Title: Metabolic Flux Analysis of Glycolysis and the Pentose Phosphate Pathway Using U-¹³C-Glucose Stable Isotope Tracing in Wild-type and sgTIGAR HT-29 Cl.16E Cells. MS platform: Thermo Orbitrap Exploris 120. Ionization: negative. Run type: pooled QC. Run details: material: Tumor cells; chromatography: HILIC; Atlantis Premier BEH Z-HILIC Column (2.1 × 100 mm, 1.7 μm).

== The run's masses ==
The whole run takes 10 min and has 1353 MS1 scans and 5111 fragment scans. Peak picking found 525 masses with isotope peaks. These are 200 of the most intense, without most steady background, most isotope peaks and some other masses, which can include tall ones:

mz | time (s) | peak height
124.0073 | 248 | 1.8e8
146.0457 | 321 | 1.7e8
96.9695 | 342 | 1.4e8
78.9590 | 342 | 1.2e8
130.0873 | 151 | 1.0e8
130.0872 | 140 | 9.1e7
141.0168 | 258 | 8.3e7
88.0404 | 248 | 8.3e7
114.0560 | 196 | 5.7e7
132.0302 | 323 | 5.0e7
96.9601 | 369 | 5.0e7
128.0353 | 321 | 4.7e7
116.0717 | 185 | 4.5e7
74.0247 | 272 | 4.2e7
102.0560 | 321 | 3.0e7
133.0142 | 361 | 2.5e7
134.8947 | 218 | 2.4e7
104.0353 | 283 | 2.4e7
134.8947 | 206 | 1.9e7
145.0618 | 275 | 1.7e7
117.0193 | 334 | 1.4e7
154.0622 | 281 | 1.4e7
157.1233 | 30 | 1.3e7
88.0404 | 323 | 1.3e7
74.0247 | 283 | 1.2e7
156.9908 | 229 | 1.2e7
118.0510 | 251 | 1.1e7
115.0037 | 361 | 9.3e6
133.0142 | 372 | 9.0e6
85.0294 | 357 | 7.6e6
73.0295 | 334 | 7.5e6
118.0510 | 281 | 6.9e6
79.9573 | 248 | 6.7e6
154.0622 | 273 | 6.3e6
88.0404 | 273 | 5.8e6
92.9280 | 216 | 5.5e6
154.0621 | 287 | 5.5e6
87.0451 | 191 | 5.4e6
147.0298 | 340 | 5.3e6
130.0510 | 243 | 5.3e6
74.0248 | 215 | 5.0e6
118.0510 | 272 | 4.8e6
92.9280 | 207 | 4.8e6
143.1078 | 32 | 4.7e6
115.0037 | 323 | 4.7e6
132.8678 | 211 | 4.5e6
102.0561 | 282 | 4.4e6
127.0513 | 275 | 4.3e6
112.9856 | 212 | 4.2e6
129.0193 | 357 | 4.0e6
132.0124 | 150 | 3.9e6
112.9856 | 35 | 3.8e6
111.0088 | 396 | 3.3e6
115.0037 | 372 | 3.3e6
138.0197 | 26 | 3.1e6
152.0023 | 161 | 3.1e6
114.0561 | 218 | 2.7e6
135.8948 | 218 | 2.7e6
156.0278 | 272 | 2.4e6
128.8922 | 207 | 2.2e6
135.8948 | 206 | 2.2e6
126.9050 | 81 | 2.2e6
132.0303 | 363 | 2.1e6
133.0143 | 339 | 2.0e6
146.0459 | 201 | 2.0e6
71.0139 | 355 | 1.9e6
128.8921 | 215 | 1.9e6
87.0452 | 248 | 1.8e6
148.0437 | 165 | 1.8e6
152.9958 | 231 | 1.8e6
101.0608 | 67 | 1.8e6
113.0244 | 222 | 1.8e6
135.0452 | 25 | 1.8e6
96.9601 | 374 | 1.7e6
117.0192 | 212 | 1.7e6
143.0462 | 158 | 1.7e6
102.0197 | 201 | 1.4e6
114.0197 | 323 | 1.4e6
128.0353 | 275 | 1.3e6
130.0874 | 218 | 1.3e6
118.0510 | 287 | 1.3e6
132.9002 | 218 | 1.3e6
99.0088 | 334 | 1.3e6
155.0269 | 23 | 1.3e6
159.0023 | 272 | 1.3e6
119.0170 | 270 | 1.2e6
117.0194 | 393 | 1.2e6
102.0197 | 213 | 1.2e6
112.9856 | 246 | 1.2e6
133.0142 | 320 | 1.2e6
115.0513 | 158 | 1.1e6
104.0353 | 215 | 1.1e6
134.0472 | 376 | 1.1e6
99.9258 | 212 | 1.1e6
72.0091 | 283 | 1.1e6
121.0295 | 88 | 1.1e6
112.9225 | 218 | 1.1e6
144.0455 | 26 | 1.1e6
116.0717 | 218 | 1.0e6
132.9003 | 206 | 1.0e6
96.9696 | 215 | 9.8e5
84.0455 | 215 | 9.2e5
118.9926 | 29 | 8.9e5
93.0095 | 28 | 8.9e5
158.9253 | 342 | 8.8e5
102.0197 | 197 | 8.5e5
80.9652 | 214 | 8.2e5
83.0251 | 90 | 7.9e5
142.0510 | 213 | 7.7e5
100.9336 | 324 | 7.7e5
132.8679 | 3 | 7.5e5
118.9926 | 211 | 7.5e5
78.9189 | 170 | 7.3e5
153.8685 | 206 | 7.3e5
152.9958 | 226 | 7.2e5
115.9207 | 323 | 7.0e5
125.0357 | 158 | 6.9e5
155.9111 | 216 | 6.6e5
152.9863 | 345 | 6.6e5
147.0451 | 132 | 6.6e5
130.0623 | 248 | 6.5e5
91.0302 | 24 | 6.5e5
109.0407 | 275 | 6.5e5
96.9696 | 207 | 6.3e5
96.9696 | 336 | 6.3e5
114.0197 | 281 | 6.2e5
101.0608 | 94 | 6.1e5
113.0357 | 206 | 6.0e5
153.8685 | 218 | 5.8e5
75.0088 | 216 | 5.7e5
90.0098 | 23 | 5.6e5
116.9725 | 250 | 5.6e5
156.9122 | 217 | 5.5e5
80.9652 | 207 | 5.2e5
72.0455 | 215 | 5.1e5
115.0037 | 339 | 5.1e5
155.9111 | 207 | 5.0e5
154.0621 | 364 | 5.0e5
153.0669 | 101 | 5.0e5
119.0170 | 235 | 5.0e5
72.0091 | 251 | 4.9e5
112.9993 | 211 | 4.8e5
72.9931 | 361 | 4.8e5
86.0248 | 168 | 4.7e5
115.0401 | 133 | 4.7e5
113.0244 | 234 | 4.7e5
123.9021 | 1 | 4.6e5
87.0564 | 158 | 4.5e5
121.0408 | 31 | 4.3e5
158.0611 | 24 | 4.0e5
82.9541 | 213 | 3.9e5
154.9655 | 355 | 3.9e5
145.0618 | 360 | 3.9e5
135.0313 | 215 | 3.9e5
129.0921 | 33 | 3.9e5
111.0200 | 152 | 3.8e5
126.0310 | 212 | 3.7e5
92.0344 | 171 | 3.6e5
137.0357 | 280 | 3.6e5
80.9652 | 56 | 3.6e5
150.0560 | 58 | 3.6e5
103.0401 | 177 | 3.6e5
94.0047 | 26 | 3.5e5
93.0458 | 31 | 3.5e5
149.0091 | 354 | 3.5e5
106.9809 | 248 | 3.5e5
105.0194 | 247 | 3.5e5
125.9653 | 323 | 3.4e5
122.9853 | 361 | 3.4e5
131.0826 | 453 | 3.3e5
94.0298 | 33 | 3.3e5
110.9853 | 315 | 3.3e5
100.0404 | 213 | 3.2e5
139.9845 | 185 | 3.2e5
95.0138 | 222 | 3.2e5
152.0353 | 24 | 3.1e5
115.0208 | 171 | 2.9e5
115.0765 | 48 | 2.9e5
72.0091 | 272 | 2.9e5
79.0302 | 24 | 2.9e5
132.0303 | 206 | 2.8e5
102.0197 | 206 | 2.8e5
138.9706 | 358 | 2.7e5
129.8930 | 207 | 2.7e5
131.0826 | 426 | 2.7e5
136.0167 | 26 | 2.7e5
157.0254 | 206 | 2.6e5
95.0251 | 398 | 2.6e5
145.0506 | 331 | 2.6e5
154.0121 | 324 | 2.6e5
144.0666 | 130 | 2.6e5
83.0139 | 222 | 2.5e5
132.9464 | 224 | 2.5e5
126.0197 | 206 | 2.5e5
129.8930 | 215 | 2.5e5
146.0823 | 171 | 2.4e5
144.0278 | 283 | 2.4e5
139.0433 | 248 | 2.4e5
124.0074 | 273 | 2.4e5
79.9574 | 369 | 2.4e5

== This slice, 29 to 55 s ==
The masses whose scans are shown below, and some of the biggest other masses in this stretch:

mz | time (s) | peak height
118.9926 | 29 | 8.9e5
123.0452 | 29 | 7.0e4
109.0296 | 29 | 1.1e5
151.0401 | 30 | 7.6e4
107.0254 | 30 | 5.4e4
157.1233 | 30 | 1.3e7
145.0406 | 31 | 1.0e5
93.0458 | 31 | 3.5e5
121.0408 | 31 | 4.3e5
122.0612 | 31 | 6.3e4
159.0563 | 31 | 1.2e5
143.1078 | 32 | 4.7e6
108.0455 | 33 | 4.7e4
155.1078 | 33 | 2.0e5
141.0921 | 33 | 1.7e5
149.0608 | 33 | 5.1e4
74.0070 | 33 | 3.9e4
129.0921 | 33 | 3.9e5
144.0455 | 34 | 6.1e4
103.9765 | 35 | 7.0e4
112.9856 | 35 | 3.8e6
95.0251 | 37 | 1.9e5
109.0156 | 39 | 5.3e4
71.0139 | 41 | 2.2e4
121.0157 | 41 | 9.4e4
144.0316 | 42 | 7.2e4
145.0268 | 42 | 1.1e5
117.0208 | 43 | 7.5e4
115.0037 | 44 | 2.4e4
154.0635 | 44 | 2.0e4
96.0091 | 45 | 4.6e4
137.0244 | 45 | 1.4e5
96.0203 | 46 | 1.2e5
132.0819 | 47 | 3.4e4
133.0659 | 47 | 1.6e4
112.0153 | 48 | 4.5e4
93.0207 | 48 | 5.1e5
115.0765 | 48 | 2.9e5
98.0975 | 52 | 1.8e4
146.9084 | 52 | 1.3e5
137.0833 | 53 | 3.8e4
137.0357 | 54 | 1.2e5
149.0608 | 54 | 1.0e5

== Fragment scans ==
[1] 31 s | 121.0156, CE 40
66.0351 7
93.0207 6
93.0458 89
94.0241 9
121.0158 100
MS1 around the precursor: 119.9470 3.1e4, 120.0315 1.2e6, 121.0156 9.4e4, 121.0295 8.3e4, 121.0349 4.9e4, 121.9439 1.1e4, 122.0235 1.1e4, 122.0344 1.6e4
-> Tentative composition C4HN4O-. A better scan would help confirm this. The spectrum may be mixed.

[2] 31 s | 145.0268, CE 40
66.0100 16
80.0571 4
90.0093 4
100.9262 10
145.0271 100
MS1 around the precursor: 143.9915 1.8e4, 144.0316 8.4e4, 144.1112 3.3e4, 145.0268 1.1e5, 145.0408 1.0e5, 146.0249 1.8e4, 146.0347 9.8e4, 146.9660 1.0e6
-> Tentative composition C5HN6-. The spectrum may be mixed.

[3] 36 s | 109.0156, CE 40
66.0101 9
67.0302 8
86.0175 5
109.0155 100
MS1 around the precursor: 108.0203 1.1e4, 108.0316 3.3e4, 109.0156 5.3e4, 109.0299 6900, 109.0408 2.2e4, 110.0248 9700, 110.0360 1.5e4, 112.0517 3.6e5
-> Likely formula C3H2N4O ([M-H]-, ion C3HN4O-).

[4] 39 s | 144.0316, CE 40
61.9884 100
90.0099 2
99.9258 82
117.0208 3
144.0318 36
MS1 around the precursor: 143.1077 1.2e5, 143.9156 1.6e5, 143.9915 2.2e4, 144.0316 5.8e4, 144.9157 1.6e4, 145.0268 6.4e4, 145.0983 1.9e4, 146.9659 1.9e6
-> Tentative composition C6H2N5-. Some main peaks are unassigned, so the spectrum may be mixed. The spectrum may be mixed.

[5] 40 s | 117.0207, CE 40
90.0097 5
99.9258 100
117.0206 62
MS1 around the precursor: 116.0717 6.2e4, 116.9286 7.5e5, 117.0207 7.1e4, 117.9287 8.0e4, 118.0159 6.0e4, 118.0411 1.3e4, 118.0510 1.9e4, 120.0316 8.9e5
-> Likely inorganic or metal-containing ion. The spectrum may be mixed.

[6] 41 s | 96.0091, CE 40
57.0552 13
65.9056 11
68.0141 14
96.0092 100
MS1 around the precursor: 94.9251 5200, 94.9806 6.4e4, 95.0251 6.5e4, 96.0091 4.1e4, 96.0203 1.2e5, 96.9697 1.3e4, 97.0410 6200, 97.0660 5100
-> Ion formula C4H2NO2-; adduct and structure open. The spectrum may be mixed.

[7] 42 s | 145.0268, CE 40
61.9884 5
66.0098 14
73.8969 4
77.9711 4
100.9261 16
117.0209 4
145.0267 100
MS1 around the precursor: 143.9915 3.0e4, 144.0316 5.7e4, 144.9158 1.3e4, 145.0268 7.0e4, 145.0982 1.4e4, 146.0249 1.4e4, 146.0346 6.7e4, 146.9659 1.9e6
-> Tentative composition C5HN6-. The call may need more than this one scan. The spectrum may be mixed.

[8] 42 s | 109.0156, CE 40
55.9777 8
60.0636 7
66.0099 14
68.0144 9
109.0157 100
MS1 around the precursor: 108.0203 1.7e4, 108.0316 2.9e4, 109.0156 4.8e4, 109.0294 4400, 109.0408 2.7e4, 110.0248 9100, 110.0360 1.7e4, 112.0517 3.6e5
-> Tentative composition C3HN4O-.

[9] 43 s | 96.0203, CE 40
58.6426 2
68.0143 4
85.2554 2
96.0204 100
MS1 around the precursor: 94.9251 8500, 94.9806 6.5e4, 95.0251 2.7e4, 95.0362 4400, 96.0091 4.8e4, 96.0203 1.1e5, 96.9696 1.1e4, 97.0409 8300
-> Ion formula C3H2N3O-; adduct and structure open. A better scan would help confirm this.

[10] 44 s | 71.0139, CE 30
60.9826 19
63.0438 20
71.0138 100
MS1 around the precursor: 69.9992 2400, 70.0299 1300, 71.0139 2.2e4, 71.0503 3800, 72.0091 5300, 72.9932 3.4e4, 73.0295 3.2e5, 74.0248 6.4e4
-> Ion formula C3H3O2-; adduct and structure open. Possibly formed in the source.

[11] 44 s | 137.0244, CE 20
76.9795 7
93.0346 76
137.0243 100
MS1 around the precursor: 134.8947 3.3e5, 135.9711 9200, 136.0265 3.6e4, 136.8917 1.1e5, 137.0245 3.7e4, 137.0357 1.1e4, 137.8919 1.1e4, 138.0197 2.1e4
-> Ion formula C7H5O3-; adduct and structure open. A better scan would help confirm this. The spectrum may be mixed.
Annotated peaks:
137.0243 = C7H5O3- precursor
93.0346 = C6H5O- loss of CO2

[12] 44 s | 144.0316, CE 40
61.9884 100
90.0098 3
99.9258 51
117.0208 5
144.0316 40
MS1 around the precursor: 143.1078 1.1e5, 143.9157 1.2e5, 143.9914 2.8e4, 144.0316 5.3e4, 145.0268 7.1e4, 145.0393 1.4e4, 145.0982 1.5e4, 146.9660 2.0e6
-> Tentative composition C6H2N5-. Some main peaks are unassigned, so the spectrum may be mixed. The spectrum may be mixed.

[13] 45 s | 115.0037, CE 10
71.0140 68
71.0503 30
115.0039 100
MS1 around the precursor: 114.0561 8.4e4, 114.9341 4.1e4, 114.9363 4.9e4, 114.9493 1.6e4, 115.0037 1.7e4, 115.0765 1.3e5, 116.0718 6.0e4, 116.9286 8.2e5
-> Ion formula C4H3O4-; adduct and structure open.
Annotated peaks:
115.0039 = C4H3O4- precursor
71.0140 = C3H3O2- loss of CO2

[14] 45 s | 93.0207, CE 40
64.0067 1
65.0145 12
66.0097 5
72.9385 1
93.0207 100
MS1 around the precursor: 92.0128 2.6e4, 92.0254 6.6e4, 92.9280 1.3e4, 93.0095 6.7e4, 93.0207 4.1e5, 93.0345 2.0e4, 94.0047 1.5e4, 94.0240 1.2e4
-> Likely formula C3H2N4 ([M-H]-, ion C3HN4-).

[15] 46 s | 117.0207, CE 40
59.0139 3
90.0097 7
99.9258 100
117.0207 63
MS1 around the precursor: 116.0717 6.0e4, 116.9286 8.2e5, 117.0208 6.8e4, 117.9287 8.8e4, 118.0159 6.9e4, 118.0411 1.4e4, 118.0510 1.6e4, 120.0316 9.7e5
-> Likely inorganic or metal-containing ion. A better scan would help confirm this. The spectrum may be mixed.

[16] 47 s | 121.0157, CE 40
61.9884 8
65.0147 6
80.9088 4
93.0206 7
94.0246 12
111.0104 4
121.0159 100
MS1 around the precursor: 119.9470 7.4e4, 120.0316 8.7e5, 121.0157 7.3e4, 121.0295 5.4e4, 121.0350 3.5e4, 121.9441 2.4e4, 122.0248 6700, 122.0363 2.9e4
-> Tentative composition C4HN4O-. A better scan would help confirm this. The spectrum may be mixed.

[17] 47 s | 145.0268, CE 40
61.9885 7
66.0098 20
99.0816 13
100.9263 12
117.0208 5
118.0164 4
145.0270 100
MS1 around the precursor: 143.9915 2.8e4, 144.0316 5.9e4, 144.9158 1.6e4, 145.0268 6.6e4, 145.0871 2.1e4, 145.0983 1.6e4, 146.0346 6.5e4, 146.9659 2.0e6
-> Ion formula C5HN6-; adduct and structure open. The spectrum may be mixed.

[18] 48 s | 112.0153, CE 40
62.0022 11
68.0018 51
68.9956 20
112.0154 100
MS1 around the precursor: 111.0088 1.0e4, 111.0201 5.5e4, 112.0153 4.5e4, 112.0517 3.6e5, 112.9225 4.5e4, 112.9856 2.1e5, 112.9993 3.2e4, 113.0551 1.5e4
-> Likely formula C3H3N3O2 ([M-H]-, ion C3H2N3O2-). The spectrum may be mixed.
Ranked candidates for C3H3N3O2 [M-H]-:
Nitroimidazole, O=[N+]([O-])c1ncc[nH]1: 0.34
not listed: 0.66
Annotated peaks:
112.0154 = C3H2N3O2- precursor
68.0018 = C2N2O-•

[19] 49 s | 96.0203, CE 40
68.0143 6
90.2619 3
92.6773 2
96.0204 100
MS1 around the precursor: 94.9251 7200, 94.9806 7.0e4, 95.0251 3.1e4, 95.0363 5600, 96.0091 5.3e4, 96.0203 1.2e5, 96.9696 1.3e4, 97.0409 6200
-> Ion formula C3H2N3O-; adduct and structure open. A better scan would help confirm this.

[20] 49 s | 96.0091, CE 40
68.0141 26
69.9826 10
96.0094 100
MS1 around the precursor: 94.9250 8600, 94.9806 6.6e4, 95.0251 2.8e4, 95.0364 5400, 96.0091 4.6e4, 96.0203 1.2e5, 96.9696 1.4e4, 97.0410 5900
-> Ion formula C4H2NO2-; adduct and structure open. A better scan would help confirm this. The spectrum may be mixed.
Annotated peaks:
96.0094 = C4H2NO2- precursor
68.0141 = C3H2NO- loss of CO

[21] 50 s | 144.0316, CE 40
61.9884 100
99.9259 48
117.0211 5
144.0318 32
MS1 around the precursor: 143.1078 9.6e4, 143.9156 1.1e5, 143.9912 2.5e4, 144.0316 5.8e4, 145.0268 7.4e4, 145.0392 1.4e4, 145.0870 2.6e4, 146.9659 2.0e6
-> Tentative composition C6H2N5-. Some main peaks are unassigned, so the spectrum may be mixed. The spectrum may be mixed.

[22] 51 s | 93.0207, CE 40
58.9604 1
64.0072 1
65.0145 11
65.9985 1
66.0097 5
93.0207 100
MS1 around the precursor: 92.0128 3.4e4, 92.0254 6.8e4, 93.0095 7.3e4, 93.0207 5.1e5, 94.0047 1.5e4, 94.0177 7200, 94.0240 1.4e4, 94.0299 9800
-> Likely formula C3H2N4 ([M-H]-, ion C3HN4-).

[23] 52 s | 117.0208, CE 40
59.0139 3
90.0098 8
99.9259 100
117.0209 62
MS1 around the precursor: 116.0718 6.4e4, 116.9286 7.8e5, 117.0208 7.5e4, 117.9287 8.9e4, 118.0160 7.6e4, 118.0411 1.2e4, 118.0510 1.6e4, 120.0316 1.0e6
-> Likely inorganic or metal-containing ion. A better scan would help confirm this. The spectrum may be mixed.

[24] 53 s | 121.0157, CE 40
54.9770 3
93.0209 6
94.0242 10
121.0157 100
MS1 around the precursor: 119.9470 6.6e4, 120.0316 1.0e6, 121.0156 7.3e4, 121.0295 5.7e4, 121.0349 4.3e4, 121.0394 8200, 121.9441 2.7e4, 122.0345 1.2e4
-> Tentative composition C4HN4O-. A better scan would help confirm this. The spectrum may be mixed.

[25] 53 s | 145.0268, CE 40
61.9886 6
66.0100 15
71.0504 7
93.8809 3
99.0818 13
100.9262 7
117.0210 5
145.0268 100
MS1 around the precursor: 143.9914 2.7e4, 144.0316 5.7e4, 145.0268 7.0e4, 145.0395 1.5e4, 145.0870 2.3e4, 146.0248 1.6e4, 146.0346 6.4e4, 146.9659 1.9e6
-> Ion formula C5HN6-; adduct and structure open. A better scan would help confirm this. The spectrum may be mixed.

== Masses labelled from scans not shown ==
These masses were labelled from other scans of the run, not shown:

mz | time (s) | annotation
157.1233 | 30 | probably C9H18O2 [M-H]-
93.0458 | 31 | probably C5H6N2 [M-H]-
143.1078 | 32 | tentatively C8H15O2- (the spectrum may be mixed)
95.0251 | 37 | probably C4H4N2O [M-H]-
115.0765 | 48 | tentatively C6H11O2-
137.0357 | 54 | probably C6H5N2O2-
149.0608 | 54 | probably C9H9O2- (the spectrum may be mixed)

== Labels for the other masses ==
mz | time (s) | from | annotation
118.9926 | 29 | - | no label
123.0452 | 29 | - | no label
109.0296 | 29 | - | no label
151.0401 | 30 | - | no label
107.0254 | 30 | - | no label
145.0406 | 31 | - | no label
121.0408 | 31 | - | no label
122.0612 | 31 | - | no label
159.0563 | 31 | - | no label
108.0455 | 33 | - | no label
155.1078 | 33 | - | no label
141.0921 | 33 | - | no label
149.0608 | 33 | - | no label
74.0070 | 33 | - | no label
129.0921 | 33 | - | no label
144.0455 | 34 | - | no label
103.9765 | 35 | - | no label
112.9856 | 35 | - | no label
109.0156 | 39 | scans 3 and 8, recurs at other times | probably C3H2N4O [M-H]- (perhaps background, or a peak's tail)
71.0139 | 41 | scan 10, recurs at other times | probably C3H3O2- (perhaps background, or a peak's tail)
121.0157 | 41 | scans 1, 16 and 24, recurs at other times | tentatively C4HN4O- (the spectrum may be mixed) (perhaps background, or a peak's tail)
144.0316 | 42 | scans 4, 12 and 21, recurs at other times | tentatively C6H2N5- (the spectrum may be mixed) (perhaps background, or a peak's tail)
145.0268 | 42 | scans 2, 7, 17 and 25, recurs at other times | tentatively C5HN6- (the spectrum may be mixed) (perhaps background, or a peak's tail)
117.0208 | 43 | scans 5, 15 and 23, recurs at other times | probably an inorganic or metal-containing ion (perhaps background, or a peak's tail)
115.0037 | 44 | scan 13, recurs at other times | C4H3O4- (perhaps background, or a peak's tail)
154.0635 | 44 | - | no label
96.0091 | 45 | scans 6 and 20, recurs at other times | probably C4H2NO2- (the spectrum may be mixed) (perhaps background, or a peak's tail)
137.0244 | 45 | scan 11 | probably C7H5O3- (the spectrum may be mixed)
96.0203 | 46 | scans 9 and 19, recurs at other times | probably C3H2N3O- (perhaps background, or a peak's tail)
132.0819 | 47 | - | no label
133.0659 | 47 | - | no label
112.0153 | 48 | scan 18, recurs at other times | probably C3H3N3O2 [M-H]- (the spectrum may be mixed) (perhaps background, or a peak's tail)
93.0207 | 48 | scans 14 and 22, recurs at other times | probably C3H2N4 [M-H]- (perhaps background, or a peak's tail)
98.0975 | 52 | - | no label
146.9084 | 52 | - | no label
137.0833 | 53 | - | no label